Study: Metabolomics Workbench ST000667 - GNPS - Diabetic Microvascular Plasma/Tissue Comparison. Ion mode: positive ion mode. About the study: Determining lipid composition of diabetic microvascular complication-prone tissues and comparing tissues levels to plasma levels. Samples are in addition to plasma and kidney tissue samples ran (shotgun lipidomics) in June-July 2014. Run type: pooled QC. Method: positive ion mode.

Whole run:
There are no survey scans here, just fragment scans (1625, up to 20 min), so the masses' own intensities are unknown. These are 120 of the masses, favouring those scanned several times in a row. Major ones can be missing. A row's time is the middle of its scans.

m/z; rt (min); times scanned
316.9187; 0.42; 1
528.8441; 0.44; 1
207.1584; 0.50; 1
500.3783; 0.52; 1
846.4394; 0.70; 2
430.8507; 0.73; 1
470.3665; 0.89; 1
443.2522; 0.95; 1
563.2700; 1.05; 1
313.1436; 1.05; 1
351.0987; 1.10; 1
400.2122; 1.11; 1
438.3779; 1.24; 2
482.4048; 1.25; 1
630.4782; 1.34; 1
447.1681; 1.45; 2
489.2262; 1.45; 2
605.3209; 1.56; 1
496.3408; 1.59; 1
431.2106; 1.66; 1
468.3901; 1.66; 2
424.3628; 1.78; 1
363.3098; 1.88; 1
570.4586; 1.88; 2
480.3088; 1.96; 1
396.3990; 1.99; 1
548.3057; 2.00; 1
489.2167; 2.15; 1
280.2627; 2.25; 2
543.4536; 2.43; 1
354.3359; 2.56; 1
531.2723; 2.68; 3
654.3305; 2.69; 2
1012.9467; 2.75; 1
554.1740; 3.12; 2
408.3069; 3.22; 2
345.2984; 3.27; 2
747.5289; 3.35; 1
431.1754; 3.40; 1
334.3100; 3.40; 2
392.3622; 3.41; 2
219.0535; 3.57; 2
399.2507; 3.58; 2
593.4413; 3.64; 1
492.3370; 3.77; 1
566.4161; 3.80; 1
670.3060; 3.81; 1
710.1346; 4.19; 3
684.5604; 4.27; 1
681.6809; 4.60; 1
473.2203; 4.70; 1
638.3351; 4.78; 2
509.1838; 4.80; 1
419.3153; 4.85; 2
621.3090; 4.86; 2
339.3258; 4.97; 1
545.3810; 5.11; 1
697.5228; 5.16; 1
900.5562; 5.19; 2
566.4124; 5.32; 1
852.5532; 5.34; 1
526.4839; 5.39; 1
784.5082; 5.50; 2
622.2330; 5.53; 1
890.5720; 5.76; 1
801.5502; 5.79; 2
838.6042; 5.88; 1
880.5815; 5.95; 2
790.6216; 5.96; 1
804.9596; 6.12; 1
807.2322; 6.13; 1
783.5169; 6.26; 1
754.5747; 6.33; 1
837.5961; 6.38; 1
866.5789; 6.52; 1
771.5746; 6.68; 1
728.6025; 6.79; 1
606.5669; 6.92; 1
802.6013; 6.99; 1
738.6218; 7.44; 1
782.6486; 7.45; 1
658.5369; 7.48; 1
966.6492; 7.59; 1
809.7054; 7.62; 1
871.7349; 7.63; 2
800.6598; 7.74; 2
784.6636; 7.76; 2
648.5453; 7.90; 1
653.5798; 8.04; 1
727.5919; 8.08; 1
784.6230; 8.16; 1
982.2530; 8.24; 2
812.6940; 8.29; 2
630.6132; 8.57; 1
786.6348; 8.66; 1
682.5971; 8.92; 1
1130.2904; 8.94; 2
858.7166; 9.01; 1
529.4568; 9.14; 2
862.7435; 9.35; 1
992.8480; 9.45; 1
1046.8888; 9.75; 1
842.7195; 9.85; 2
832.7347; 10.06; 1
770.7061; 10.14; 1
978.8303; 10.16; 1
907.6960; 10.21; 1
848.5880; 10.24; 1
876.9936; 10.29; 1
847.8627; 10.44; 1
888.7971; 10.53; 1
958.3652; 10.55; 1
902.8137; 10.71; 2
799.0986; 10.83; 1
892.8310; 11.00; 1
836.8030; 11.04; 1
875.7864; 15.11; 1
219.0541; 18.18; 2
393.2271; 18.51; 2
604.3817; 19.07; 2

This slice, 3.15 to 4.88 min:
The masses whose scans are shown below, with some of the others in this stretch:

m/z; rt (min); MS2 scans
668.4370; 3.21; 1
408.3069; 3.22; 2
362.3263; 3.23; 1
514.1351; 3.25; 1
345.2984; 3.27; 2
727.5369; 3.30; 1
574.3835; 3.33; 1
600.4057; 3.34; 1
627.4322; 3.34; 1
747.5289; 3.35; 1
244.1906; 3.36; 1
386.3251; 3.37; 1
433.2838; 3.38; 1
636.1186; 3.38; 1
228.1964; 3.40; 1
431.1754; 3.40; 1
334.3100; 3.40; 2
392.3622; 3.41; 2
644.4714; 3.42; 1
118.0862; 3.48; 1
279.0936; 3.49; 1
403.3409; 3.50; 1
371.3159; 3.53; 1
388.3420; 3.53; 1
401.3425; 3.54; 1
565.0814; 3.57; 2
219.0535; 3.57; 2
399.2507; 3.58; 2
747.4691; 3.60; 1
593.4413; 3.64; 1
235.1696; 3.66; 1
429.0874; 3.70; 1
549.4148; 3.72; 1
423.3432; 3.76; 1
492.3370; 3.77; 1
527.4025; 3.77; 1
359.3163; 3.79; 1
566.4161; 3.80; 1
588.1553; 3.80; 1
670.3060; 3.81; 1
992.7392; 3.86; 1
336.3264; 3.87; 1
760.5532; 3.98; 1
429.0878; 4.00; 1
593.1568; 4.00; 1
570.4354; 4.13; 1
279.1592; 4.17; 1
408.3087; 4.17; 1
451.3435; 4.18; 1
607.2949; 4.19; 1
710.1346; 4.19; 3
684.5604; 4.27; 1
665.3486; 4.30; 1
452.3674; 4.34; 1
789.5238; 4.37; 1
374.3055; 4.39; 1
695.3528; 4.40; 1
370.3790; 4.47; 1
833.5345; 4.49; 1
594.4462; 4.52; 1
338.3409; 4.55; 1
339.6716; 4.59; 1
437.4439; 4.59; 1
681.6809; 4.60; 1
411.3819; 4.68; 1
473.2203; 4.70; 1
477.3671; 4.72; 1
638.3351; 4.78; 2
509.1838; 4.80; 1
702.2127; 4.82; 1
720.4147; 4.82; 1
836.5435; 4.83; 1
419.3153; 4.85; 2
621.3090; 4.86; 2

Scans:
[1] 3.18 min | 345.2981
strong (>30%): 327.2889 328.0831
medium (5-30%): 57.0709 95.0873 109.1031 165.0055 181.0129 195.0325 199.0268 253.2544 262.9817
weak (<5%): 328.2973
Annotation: A weak lead: MG 17:0, C20H40O4, [M+H]+. This scan alone may not settle the call.
Peak formulas, by exact mass:
57.0709 = C4H9+
253.2544 = C17H33O+ loss of C3H8O3
327.2889 = C20H39O3+ loss of H2O

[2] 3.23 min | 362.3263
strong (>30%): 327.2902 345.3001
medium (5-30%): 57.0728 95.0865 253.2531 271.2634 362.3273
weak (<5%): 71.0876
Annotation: Elutes with scan 1, and together they fit one molecule, C20H40O4, as [M+H]+ there and [M+NH4]+ here. Likely the lipid MG 17:0 (C20H40O4, [M+NH4]+).
Peak formulas, by exact mass:
95.0865 = C7H11+
253.2531 = C17H33O+
271.2634 = C17H35O2+ loss of C3H9NO2
327.2902 = C20H39O3+ loss of H2O + NH3
345.3001 = C20H41O4+ loss of NH3
362.3273 = C20H44NO4+ (precursor)

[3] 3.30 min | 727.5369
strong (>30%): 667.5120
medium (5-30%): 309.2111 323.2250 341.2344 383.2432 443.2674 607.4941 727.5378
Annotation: Formula candidates: C40H76N2O7P+, score 0.23.

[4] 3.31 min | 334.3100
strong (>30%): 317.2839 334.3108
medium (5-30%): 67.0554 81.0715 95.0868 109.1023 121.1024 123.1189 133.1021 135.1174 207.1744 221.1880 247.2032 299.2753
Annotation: The ion is C22H40NO+. This scan alone may not settle the call.
Peak formulas, by exact mass:
67.0554 = C5H7+
95.0868 = C7H11+
109.1023 = C8H13+
121.1024 = C9H13+
133.1021 = C10H13+
135.1174 = C10H15+
207.1744 = C14H23O+
299.2753 = C22H35+ loss of H2O + NH3
317.2839 = C22H37O+ loss of NH3
334.3108 = C22H40NO+ (precursor)

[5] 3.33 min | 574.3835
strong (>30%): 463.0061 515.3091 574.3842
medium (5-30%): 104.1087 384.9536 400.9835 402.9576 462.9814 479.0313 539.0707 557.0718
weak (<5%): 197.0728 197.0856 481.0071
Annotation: Likely formula C28H58NO7P ([M+Na]+, ion C28H58NNaO7P+).

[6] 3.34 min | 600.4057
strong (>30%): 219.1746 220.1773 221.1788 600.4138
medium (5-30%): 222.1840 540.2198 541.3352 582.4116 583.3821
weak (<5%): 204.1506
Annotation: Neutral losses: NH3 to 583.3821, C3H9N to 541.3352.

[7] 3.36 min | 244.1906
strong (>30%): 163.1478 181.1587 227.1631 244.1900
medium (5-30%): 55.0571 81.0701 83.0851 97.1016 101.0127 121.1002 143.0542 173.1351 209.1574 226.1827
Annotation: The ion is C13H26NO3+. This scan alone may not settle the call.

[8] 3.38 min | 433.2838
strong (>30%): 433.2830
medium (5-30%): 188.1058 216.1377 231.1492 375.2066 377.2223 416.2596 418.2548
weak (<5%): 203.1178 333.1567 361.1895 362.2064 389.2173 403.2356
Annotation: [M+H]+ of C28H36N2O2; best candidate, uncertain: CCOc1ccc2c(c1)C(C)=CC(C)(C)N2c1cc(OCC)cc2c1NC(C)(C)C=C2C.
Peak formulas, by exact mass:
203.1178 = C12H15N2O+
216.1377 = C14H18NO+
231.1492 = C14H19N2O+
361.1895 = C23H25N2O2+ loss of C5H12
375.2066 = C24H27N2O2+ loss of C4H10
377.2223 = C24H29N2O2+ loss of C4H8
416.2596 = C28H34NO2+ loss of NH3
433.2830 = C28H37N2O2+ (precursor)
Structure candidates for C28H36N2O2 [M+H]+, most likely first:
CCOc1ccc2c(c1)C(C)=CC(C)(C)N2c1cc(OCC)cc2c1NC(C)(C)C=C2C (0.70)
other (0.30)

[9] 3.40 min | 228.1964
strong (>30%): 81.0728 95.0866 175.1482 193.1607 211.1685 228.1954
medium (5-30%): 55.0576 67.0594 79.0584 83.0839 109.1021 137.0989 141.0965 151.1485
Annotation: Neutral losses: H2O + NH3 to 193.1607. Fragments with one fitting formula: 151.1485 C11H19+, 109.1021 C8H13+, 95.0866 C7H11+.

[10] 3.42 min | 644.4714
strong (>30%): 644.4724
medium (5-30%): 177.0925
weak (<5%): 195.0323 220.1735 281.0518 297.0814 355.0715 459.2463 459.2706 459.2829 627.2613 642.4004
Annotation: The ion is C35H66NO9+. This scan alone may not settle the call.
Peak formulas, by exact mass:
177.0925 = C11H13O2+
644.4724 = C35H66NO9+ (precursor)

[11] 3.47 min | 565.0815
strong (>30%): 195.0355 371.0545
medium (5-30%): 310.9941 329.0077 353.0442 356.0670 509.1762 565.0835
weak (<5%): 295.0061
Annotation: Formula candidates: C16H27N2O16P2+, score 0.16.

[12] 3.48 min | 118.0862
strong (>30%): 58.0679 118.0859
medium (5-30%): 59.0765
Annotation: The ion is C5H12NO2+.

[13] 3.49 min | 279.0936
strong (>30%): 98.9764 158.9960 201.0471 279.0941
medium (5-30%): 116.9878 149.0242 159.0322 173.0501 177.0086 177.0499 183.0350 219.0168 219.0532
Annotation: The ion is C18H16OP+. Much of the strong signal is not assigned to this ion.

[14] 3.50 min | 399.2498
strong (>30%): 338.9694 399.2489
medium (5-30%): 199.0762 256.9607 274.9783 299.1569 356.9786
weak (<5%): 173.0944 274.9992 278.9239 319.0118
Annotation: Ion formula probably C18H40O7P+.

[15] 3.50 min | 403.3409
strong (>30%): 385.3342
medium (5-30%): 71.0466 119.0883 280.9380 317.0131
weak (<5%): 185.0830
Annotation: Neutral losses: H2O to 385.3342. Formula candidates: C23H47O5+, score 0.78; C24H43N4O+, score 0.20. If right, neutral C23H46O5, [M+H]+.

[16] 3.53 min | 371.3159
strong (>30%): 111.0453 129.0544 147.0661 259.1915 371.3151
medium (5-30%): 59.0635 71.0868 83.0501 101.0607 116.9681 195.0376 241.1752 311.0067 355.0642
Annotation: [M+H]+ of C22H42O4; best candidate, uncertain: Di(2-ethylhexyl) adipate, CCCCC(CC)COC(=O)CCCCC(=O)OCC(CC)CCCC. This scan alone may not settle the call.
Peak formulas, by exact mass:
71.0868 = C5H11+
83.0501 = C5H7O+
101.0607 = C5H9O2+
111.0453 = C6H7O2+
129.0544 = C6H9O3+
147.0661 = C6H11O4+
259.1915 = C14H27O4+
371.3151 = C22H43O4+ (precursor)
Structure candidates for C22H42O4 [M+H]+, most likely first:
Di(2-ethylhexyl) adipate, CCCCC(CC)COC(=O)CCCCC(=O)OCC(CC)CCCC (0.65)
Dioctyl adipate, CCCCCCCCOC(=O)CCCCC(=O)OCCCCCCCC (0.04)
other (0.31)

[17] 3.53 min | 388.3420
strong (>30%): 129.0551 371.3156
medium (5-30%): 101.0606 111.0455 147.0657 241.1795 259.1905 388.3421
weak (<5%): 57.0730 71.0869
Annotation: Elutes with scan 16, and together they fit one molecule, C22H42O4, as [M+H]+ there and [M+NH4]+ here. Likely Di(2-ethylhexyl) adipate, CCCCC(CC)COC(=O)CCCCC(=O)OCC(CC)CCCC (C22H42O4, [M+NH4]+).
Peak formulas, by exact mass:
101.0606 = C5H9O2+
111.0455 = C6H7O2+
129.0551 = C6H9O3+
147.0657 = C6H11O4+
259.1905 = C14H27O4+ (piece *OC(=O)CCCCC(=O)OCC(CC)CCCC)
371.3156 = C22H43O4+ loss of NH3
388.3421 = C22H46NO4+ (precursor)
Structure candidates for C22H42O4 [M+NH4]+, most likely first:
Di(2-ethylhexyl) adipate, CCCCC(CC)COC(=O)CCCCC(=O)OCC(CC)CCCC (0.74)
Dioctyl adipate, CCCCCCCCOC(=O)CCCCC(=O)OCCCCCCCC (0.07)
other (0.19)

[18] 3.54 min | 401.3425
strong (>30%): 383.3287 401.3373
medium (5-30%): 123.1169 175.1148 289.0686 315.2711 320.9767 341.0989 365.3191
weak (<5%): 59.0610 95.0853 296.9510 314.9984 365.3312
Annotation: Fragments with one fitting formula: 123.1169 C9H15+, 95.0853 C7H11+, 59.0610 C2H7N2+.

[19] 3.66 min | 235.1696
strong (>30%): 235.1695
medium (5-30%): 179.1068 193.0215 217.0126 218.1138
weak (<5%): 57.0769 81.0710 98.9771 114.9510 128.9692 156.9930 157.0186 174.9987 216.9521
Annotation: Likely formula C15H22O2 ([M+H]+, ion C15H23O2+).

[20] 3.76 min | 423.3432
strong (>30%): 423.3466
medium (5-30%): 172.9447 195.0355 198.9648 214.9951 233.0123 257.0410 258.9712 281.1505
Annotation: The ion is C24H48NaO4+. This ion alone may not settle the call.

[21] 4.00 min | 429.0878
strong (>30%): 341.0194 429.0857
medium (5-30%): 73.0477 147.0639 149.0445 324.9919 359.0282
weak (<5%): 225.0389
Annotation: Likely siloxane background ion.

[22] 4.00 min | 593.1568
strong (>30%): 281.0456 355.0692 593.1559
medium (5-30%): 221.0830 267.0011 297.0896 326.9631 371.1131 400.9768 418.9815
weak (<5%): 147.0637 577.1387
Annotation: Likely siloxane background ion.

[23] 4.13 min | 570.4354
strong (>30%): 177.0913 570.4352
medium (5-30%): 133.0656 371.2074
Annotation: Formula candidates: C32H60NO7+, score 0.33.

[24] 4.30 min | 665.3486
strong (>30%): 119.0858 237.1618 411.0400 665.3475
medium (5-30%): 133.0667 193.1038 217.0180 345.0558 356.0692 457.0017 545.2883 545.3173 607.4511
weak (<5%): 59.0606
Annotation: Fragments with one fitting formula: 119.0858 C9H11+, 59.0606 C2H7N2+.

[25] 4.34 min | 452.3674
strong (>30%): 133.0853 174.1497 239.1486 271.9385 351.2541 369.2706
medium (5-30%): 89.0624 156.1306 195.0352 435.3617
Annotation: Ion formula probably C25H51NNaO4+. This ion alone may not settle the call.
Peak formulas, by exact mass:
174.1497 = C9H20NO2+
351.2541 = C19H36NaO4+

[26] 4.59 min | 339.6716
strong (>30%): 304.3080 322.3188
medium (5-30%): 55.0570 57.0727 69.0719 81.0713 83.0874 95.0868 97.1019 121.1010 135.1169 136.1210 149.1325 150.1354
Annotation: Fragments with one fitting formula: 135.1169 C10H15+, 121.1010 C9H13+, 97.1019 C7H13+, 95.0868 C7H11+, 81.0713 C6H9+.

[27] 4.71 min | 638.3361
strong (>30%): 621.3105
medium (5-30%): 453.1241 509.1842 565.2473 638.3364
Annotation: Ion formula probably C33H54NO7P2+.
Peak formulas, by exact mass:
453.1241 = C21H27O7P2+
509.1842 = C25H35O7P2+
565.2473 = C29H43O7P2+ loss of C4H11N
621.3105 = C33H51O7P2+ loss of NH3
638.3364 = C33H54NO7P2+ (precursor)
Structure candidates for C33H50O7P2 [M+NH4]+, most likely first:
CC(C)(C)c1ccc(OP2OCC3(CO2)COP(=O)(Oc2ccc(C(C)(C)C)cc2C(C)(C)C)OC3)c(C(C)(C)C)c1 (0.39)
other (0.61)

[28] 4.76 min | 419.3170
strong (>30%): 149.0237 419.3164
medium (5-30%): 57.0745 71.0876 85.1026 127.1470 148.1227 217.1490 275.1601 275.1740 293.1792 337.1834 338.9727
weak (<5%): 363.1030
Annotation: Ion formula probably C26H43O4+. This scan alone may not settle the call.

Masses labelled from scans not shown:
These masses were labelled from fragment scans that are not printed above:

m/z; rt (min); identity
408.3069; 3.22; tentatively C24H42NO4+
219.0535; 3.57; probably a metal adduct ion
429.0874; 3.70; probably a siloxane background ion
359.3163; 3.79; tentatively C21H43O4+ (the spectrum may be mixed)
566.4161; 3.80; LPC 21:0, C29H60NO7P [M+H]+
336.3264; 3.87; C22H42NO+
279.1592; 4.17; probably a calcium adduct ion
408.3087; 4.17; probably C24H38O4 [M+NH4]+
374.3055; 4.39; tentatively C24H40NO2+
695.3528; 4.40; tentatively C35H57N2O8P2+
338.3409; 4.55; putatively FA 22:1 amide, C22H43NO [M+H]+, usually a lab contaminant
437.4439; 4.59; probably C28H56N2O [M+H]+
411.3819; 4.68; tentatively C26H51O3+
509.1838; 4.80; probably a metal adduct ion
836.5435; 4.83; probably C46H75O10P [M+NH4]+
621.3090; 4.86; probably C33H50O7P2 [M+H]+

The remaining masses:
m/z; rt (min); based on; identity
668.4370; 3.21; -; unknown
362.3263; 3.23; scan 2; likely MG 17:0, C20H40O4 [M+NH4]+
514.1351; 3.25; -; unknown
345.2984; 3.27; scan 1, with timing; probably [M+H]+ of the molecule that gives 362.3263 (likely MG 17:0)
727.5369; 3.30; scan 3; unknown
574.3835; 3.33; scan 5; probably C28H58NO7P [M+Na]+
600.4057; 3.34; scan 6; unknown
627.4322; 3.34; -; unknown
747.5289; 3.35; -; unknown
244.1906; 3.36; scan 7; probably C13H26NO3+
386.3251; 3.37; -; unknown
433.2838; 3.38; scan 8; tentatively CCOc1ccc2c(c1)C(C)=CC(C)(C)N2c1cc(OCC)cc2c1NC(C)(C)C=C2C, C28H36N2O2 [M+H]+, usually a lab contaminant
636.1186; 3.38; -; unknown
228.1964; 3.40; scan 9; unknown
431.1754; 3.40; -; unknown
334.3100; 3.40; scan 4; probably C22H40NO+
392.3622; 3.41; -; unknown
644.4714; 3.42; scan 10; probably C35H66NO9+
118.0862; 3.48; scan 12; probably C5H12NO2+
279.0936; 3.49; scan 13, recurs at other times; probably C18H16OP+ (the spectrum may be mixed) (perhaps background, or a peak's tail)
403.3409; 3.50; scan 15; unknown
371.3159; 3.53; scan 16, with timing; probably [M+H]+ of the molecule that gives 388.3420 (likely Di(2-ethylhexyl) adipate), usually a lab contaminant
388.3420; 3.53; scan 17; likely Di(2-ethylhexyl) adipate, C22H42O4 [M+NH4]+, usually a lab contaminant
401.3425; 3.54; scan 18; unknown
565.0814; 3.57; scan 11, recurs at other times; unknown (perhaps background, or a peak's tail)
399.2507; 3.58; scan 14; tentatively C18H40O7P+
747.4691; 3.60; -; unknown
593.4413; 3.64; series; likely an ethoxylated polymer, one of a series 44.026 Da apart in neutral mass
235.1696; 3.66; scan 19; probably C15H22O2 [M+H]+
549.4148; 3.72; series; likely an ethoxylated polymer, one of a series 44.026 Da apart in neutral mass
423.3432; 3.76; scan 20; probably C24H48NaO4+
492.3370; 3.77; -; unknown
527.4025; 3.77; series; likely an ethoxylated polymer, one of a series 44.026 Da apart in neutral mass
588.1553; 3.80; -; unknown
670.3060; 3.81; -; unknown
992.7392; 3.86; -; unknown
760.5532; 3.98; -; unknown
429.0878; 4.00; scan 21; probably a siloxane background ion
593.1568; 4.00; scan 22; probably a siloxane background ion
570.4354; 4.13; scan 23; unknown
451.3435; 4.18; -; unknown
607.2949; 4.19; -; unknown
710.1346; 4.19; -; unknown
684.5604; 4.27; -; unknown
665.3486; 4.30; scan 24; unknown
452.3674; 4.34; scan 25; tentatively C25H51NNaO4+
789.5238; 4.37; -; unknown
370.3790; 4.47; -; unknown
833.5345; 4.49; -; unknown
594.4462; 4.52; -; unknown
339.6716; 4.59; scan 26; unknown
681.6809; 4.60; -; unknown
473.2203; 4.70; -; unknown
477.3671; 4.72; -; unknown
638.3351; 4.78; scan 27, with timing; probably [M+NH4]+ of the molecule that gives 621.3090 (C33H50O7P2)
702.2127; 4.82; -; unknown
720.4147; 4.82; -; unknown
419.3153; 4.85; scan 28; tentatively C26H43O4+

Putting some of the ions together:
- At 3.23 min, 2 masses probably come from one molecule, likely MG 17:0 (C20H40O4): 362.3263 [M+NH4]+ and 345.2984 [M+H]+.
- At 3.53 min, 2 masses probably come from one molecule, likely Di(2-ethylhexyl) adipate (C22H42O4), usually a lab contaminant: 388.3420 [M+NH4]+ and 371.3159 [M+H]+.
- At 4.86 min, 2 masses probably come from one molecule, C33H50O7P2: 621.3090 [M+H]+ and 638.3351 [M+NH4]+.